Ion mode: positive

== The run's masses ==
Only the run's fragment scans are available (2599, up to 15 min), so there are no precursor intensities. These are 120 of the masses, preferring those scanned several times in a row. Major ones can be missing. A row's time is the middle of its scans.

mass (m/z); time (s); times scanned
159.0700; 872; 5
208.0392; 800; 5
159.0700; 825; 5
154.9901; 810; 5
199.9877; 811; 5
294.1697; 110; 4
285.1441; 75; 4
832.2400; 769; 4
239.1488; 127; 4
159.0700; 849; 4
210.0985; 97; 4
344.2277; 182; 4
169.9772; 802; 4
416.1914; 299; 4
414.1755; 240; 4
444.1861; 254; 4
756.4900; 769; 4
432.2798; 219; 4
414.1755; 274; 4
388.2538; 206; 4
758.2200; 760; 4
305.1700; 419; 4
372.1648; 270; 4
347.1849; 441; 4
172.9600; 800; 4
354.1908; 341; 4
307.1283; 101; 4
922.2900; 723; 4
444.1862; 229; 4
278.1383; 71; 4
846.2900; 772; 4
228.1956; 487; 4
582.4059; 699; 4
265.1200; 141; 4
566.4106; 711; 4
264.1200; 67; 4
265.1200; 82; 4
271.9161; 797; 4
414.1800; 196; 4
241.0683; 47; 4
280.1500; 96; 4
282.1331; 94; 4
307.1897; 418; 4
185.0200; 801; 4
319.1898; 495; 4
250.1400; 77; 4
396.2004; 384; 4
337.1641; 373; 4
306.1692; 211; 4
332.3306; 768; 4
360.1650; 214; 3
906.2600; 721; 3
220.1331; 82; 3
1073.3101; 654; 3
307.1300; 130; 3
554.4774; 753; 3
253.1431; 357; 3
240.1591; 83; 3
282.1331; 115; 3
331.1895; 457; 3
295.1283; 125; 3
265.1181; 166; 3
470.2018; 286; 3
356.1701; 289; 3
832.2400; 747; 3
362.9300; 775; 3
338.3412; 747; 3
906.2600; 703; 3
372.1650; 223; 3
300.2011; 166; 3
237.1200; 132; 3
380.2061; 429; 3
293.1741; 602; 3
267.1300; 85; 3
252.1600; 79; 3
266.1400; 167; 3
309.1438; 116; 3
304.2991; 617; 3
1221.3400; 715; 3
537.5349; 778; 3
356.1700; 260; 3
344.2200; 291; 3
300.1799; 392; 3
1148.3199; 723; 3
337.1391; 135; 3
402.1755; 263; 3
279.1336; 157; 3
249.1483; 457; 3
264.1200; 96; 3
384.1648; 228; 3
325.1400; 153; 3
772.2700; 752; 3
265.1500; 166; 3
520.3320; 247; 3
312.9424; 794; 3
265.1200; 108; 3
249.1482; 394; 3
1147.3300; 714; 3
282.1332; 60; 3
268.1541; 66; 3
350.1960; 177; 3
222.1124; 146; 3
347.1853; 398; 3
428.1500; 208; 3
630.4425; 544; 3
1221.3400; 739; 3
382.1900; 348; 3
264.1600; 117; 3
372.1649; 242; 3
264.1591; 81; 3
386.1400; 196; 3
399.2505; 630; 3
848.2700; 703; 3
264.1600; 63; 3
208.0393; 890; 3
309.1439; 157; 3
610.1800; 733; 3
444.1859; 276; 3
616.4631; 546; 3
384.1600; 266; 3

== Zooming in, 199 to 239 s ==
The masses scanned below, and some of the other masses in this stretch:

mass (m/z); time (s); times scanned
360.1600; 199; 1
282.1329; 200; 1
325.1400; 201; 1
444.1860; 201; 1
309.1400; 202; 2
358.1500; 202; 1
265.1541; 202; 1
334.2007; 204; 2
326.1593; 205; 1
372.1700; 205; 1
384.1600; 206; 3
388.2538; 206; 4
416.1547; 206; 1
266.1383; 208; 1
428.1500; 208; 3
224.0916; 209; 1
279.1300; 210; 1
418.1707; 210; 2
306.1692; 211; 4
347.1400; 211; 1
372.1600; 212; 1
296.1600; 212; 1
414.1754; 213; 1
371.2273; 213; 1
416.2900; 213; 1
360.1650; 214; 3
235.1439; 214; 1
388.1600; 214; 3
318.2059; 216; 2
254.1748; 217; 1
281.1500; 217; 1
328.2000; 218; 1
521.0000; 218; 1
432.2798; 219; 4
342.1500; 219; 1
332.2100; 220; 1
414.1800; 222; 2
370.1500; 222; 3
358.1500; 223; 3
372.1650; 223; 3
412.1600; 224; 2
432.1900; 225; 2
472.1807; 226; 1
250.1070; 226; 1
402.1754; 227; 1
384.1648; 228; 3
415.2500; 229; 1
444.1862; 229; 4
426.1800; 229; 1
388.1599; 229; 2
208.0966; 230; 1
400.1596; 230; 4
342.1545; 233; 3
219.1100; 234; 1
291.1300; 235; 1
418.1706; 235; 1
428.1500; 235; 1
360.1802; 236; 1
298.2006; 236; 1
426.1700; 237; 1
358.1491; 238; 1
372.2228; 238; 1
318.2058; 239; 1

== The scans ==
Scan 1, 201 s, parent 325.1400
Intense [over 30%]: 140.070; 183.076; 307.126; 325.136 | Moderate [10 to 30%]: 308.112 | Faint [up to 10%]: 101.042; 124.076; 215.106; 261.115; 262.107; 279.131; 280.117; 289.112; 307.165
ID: The ion is C15H21N2O6+. This scan alone may not settle the call.
Peak assignments: 124.076 C7H10NO+; 140.070 C7H10NO2+ loss of C8H11NO4; 183.076 C8H11N2O3+ loss of C7H10O3; 215.106 C14H15O2+ loss of CH6N2O4; 262.107 C14H16NO4+ loss of CH5NO2; 280.117 C14H18NO5+ loss of CH3NO; 308.112 C15H18NO6+ loss of NH3; 325.136 C15H21N2O6+ precursor

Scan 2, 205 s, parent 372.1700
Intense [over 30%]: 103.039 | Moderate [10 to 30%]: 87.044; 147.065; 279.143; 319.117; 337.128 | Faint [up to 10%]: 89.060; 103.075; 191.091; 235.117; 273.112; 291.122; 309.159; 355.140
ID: Likely metal adduct ion. This scan alone may not settle the call.

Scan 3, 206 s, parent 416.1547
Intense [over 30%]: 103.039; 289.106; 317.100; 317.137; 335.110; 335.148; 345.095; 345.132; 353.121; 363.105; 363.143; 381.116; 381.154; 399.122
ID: Likely formula C18H22O10 ([M+NH4]+, ion C18H26NO10+).

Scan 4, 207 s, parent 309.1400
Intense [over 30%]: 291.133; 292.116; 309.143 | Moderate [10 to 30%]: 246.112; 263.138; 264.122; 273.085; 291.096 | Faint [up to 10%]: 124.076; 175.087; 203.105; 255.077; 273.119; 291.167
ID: Probably not a sample metabolite as such: calcium adduct ion, CaC10H27N3O3S+.

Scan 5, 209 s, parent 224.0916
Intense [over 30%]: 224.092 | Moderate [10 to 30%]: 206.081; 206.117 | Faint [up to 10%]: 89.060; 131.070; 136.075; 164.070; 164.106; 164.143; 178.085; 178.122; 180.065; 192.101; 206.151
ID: Likely formula C11H13NO4 ([M+H]+, ion C11H14NO4+). This scan alone may not settle the call.
Peak assignments: 89.060 C4H9O2+ loss of C7H5NO2; 131.070 C6H11O3+ loss of C5H3NO; 136.075 C8H10NO+ loss of C3H4O3; 164.070 C9H10NO2+ loss of C2H4O2; 178.085 C10H12NO2+ loss of CH2O2; 180.065 C9H10NO3+ loss of C2H4O; 206.081 C11H12NO3+ loss of H2O; 224.092 C11H14NO4+ precursor

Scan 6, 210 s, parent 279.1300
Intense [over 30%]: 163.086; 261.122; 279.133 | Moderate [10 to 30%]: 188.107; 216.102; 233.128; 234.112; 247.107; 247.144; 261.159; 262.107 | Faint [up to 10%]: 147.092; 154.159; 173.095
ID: By mass alone: 154.159 C10H20N+.

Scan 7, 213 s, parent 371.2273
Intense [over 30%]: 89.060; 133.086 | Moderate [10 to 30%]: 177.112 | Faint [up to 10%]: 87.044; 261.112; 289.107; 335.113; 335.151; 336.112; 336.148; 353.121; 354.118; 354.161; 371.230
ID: [M+H]+ of C16H34O9; best candidate, uncertain: Octaethylene glycol, OCCOCCOCCOCCOCCOCCOCCOCCO.
Chance of each structure for C16H34O9 [M+H]+: Octaethylene glycol, OCCOCCOCCOCCOCCOCCOCCOCCO 65%; none of these 35%
Peak assignments: 87.044 C4H7O2+; 89.060 C4H9O2+; 133.086 C6H13O3+; 177.112 C8H17O4+ loss of C8H18O5; 371.230 C16H35O9+ precursor

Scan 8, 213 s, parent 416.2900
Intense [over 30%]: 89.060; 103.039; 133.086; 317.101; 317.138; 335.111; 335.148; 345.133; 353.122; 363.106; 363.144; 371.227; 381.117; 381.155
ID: By mass alone: 133.086 C6H13O3+, 103.039 C4H7O3+, 89.060 C4H9O2+.

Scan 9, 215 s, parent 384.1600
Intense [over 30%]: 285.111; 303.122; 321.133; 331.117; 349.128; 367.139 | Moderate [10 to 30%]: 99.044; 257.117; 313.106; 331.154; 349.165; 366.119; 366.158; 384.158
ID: Likely metal adduct ion.

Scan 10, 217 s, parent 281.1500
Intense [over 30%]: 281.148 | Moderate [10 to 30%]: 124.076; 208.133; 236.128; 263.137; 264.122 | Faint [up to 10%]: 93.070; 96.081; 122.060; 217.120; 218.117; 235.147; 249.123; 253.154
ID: The ion is C14H21N2O4+.
Peak assignments: 93.070 C7H9+ loss of C7H12N2O4; 96.081 C6H10N+ loss of C8H11NO4; 122.060 C7H8NO+ loss of C7H13NO3; 124.076 C7H10NO+ loss of C7H11NO3; 208.133 C12H18NO2+ loss of C2H3NO2; 218.117 C13H16NO2+ loss of CH5NO2; 236.128 C13H18NO3+ loss of CH3NO; 249.123 C13H17N2O3+ loss of CH4O; 253.154 C13H21N2O3+ loss of CO; 264.122 C14H18NO4+ loss of NH3; 281.148 C14H21N2O4+ precursor

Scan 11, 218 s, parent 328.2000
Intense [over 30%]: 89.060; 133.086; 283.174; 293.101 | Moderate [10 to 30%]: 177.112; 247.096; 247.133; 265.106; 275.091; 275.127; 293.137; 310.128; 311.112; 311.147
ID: By mass alone: 133.086 C6H13O3+, 89.060 C4H9O2+.

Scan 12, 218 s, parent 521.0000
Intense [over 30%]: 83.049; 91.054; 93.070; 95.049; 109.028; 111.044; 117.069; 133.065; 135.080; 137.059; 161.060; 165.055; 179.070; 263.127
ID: By mass alone: 135.080 C9H11O+, 117.069 C9H9+, 111.044 C6H7O2+, 109.028 C6H5O2+, 95.049 C6H7O+, 93.070 C7H9+, 91.054 C7H7+, 83.049 C5H7O+.

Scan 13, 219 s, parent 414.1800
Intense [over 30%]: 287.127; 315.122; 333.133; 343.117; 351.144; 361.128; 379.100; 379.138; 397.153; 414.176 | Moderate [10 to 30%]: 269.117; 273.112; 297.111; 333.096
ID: Likely metal adduct ion.

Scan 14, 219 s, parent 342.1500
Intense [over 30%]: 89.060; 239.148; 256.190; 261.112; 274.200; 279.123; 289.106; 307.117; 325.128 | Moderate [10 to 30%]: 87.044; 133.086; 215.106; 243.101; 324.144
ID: By mass alone: 133.086 C6H13O3+, 89.060 C4H9O2+, 87.044 C4H7O2+.

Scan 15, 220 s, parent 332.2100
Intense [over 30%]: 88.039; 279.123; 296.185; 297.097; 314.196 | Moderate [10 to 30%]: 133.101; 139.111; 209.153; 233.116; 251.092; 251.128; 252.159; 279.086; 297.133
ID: Probably not a sample metabolite as such: calcium adduct ion, CaC16H33N2ONa+.

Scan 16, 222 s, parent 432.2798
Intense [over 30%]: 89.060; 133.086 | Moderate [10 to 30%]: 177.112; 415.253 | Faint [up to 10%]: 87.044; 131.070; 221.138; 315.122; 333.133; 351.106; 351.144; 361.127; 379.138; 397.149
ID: Likely Nonaethylene glycol, OCCOCCOCCOCCOCCOCCOCCOCCOCCO (C18H38O10, [M+NH4]+).
Chance of each structure for C18H38O10 [M+NH4]+: Nonaethylene glycol, OCCOCCOCCOCCOCCOCCOCCOCCOCCO 87%; none of these 13%
Peak assignments: 87.044 C4H7O2+; 89.060 C4H9O2+ (piece *CCOCCO); 133.086 C6H13O3+ (piece *CCOCCOCCO); 177.112 C8H17O4+ (piece *CCOCCOCCOCCO); 415.253 C18H39O10+ loss of NH3

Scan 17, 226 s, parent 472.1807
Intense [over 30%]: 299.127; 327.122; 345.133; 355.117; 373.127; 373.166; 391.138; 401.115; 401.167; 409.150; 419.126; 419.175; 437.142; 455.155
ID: The ion is C21H30NO11+.
Peak assignments: 299.127 C18H19O4+; 327.122 C19H19O5+; 345.133 C19H21O6+; 355.117 C20H19O6+; 373.127 C20H21O7+; 391.138 C20H23O8+; 401.167 C18H27NO9+•; 409.150 C20H25O9+ loss of CH5NO2; 437.142 C21H25O10+ loss of H2O + NH3; 455.155 C21H27O11+ loss of NH3

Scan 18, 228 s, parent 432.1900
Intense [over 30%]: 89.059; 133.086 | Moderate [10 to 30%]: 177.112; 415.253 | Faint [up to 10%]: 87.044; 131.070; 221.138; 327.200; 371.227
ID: By mass alone: 133.086 C6H13O3+, 89.059 C4H9O2+, 87.044 C4H7O2+.

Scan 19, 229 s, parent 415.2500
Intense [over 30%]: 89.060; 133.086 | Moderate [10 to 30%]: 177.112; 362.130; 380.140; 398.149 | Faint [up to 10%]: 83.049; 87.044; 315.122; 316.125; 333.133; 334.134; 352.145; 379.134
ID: By mass alone: 133.086 C6H13O3+, 89.060 C4H9O2+, 87.044 C4H7O2+, 83.049 C5H7O+. Ranked ion formulas (unconfirmed): C22H39O5S+ 0.10.

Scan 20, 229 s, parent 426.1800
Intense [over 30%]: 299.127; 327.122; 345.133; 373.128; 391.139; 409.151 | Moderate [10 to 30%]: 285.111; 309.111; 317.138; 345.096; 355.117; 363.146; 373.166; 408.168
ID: Mass differences fit H2O to 408.168.

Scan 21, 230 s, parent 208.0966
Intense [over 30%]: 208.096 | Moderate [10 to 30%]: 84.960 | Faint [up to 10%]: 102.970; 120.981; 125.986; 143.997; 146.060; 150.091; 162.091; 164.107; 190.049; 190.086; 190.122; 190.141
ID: Best ion formula, uncertain: C11H14NO3+. This scan alone may not settle the call.

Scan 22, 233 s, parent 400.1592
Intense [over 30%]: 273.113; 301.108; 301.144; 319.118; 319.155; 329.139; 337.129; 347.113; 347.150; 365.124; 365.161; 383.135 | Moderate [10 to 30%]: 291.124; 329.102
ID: Likely formula C18H22O9 ([M+NH4]+, ion C18H26NO9+).
Peak assignments: 273.113 C16H17O4+; 301.108 C17H17O5+; 319.118 C17H19O6+; 329.102 C18H17O6+; 347.113 C18H19O7+ loss of 2 H2O + NH3

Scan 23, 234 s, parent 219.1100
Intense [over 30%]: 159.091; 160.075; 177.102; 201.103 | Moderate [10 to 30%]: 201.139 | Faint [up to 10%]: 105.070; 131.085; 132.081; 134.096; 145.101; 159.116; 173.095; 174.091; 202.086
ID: By mass alone: 134.096 C9H12N+, 105.070 C8H9+.

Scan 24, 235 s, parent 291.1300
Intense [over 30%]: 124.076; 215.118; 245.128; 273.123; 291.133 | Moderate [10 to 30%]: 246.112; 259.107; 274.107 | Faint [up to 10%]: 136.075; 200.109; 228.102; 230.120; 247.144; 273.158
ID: By mass alone: 136.075 C8H10NO+, 124.076 C7H10NO+.

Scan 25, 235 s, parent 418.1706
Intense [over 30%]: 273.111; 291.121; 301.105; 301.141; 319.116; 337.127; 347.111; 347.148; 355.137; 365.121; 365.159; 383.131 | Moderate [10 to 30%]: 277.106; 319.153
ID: Likely formula C18H24O10 ([M+NH4]+, ion C18H28NO10+).
Peak assignments: 273.111 C16H17O4+; 277.106 C15H17O5+; 291.121 C16H19O5+; 301.105 C17H17O5+; 319.116 C17H19O6+; 337.127 C17H21O7+; 347.111 C18H19O7+; 355.137 C17H23O8+ loss of CH5NO2; 365.121 C18H21O8+ loss of 2 H2O + NH3

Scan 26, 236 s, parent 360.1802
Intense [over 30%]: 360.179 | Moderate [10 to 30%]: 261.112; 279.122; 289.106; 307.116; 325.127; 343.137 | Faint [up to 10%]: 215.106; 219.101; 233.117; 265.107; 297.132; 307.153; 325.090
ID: No annotation.

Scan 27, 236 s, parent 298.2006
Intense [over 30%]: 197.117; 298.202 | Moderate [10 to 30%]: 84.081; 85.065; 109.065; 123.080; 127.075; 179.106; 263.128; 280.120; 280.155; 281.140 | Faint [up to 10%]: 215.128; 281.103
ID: Best ion formula, uncertain: C16H28NO4+.
Peak assignments: 84.081 C5H10N+; 85.065 C5H9O+; 109.065 C7H9O+ loss of C9H19NO3; 123.080 C8H11O+ loss of C8H17NO3; 127.075 C7H11O2+ loss of C9H17NO2; 179.106 C11H15O2+ loss of C5H13NO2; 197.117 C11H17O3+ loss of C5H11NO; 215.128 C11H19O4+ loss of C5H9N; 298.202 C16H28NO4+ precursor

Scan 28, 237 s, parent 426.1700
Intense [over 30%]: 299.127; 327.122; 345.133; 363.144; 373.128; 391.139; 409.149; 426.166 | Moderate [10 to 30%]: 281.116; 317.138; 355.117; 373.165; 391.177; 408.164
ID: Unknown.

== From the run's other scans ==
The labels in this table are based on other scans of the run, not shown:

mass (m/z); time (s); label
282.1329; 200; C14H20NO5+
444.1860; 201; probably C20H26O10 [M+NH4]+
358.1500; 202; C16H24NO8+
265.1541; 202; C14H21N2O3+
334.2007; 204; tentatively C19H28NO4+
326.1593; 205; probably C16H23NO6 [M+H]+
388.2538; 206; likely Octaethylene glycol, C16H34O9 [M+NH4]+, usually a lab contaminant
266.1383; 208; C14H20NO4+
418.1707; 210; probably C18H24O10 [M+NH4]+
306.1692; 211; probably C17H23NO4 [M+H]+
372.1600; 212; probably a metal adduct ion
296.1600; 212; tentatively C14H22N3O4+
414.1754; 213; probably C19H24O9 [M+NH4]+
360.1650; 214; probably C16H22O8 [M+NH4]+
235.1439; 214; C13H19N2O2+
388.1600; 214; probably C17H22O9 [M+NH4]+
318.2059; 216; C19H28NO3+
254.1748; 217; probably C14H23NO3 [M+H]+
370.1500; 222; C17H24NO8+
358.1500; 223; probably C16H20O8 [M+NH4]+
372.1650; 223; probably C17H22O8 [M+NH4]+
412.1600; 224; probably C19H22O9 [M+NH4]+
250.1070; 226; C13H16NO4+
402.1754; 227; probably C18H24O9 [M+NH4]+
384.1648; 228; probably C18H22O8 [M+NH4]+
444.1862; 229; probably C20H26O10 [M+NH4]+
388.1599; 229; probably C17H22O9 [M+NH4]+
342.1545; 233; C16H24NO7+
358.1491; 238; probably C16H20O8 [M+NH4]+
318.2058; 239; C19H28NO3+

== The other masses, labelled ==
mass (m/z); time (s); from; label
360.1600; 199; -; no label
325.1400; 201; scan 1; probably C15H21N2O6+
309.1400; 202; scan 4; probably a calcium adduct ion
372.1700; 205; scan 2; probably a metal adduct ion
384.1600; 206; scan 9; probably a metal adduct ion
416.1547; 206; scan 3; probably C18H22O10 [M+NH4]+
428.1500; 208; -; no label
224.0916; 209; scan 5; probably C11H13NO4 [M+H]+
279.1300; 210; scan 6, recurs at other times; no label (perhaps background, or a peak's tail)
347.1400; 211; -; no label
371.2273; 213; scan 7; tentatively Octaethylene glycol, C16H34O9 [M+H]+, usually a lab contaminant
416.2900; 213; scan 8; no label
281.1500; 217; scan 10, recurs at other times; C14H21N2O4+ (perhaps background, or a peak's tail)
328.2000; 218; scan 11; no label
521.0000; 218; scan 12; no label
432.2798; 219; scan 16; likely Nonaethylene glycol, C18H38O10 [M+NH4]+, usually a lab contaminant
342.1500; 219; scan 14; no label
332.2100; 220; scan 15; probably a calcium adduct ion
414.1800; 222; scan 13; probably a metal adduct ion
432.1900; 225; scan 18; no label
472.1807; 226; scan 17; C21H30NO11+
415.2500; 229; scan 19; no label
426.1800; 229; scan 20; no label
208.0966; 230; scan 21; tentatively C11H14NO3+
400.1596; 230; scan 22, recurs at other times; probably C18H22O9 [M+NH4]+ (perhaps background, or a peak's tail)
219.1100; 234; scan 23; no label
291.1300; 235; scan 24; no label
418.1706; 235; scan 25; probably C18H24O10 [M+NH4]+
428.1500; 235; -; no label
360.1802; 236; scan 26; no label
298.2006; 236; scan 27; tentatively C16H28NO4+
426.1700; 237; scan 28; no label
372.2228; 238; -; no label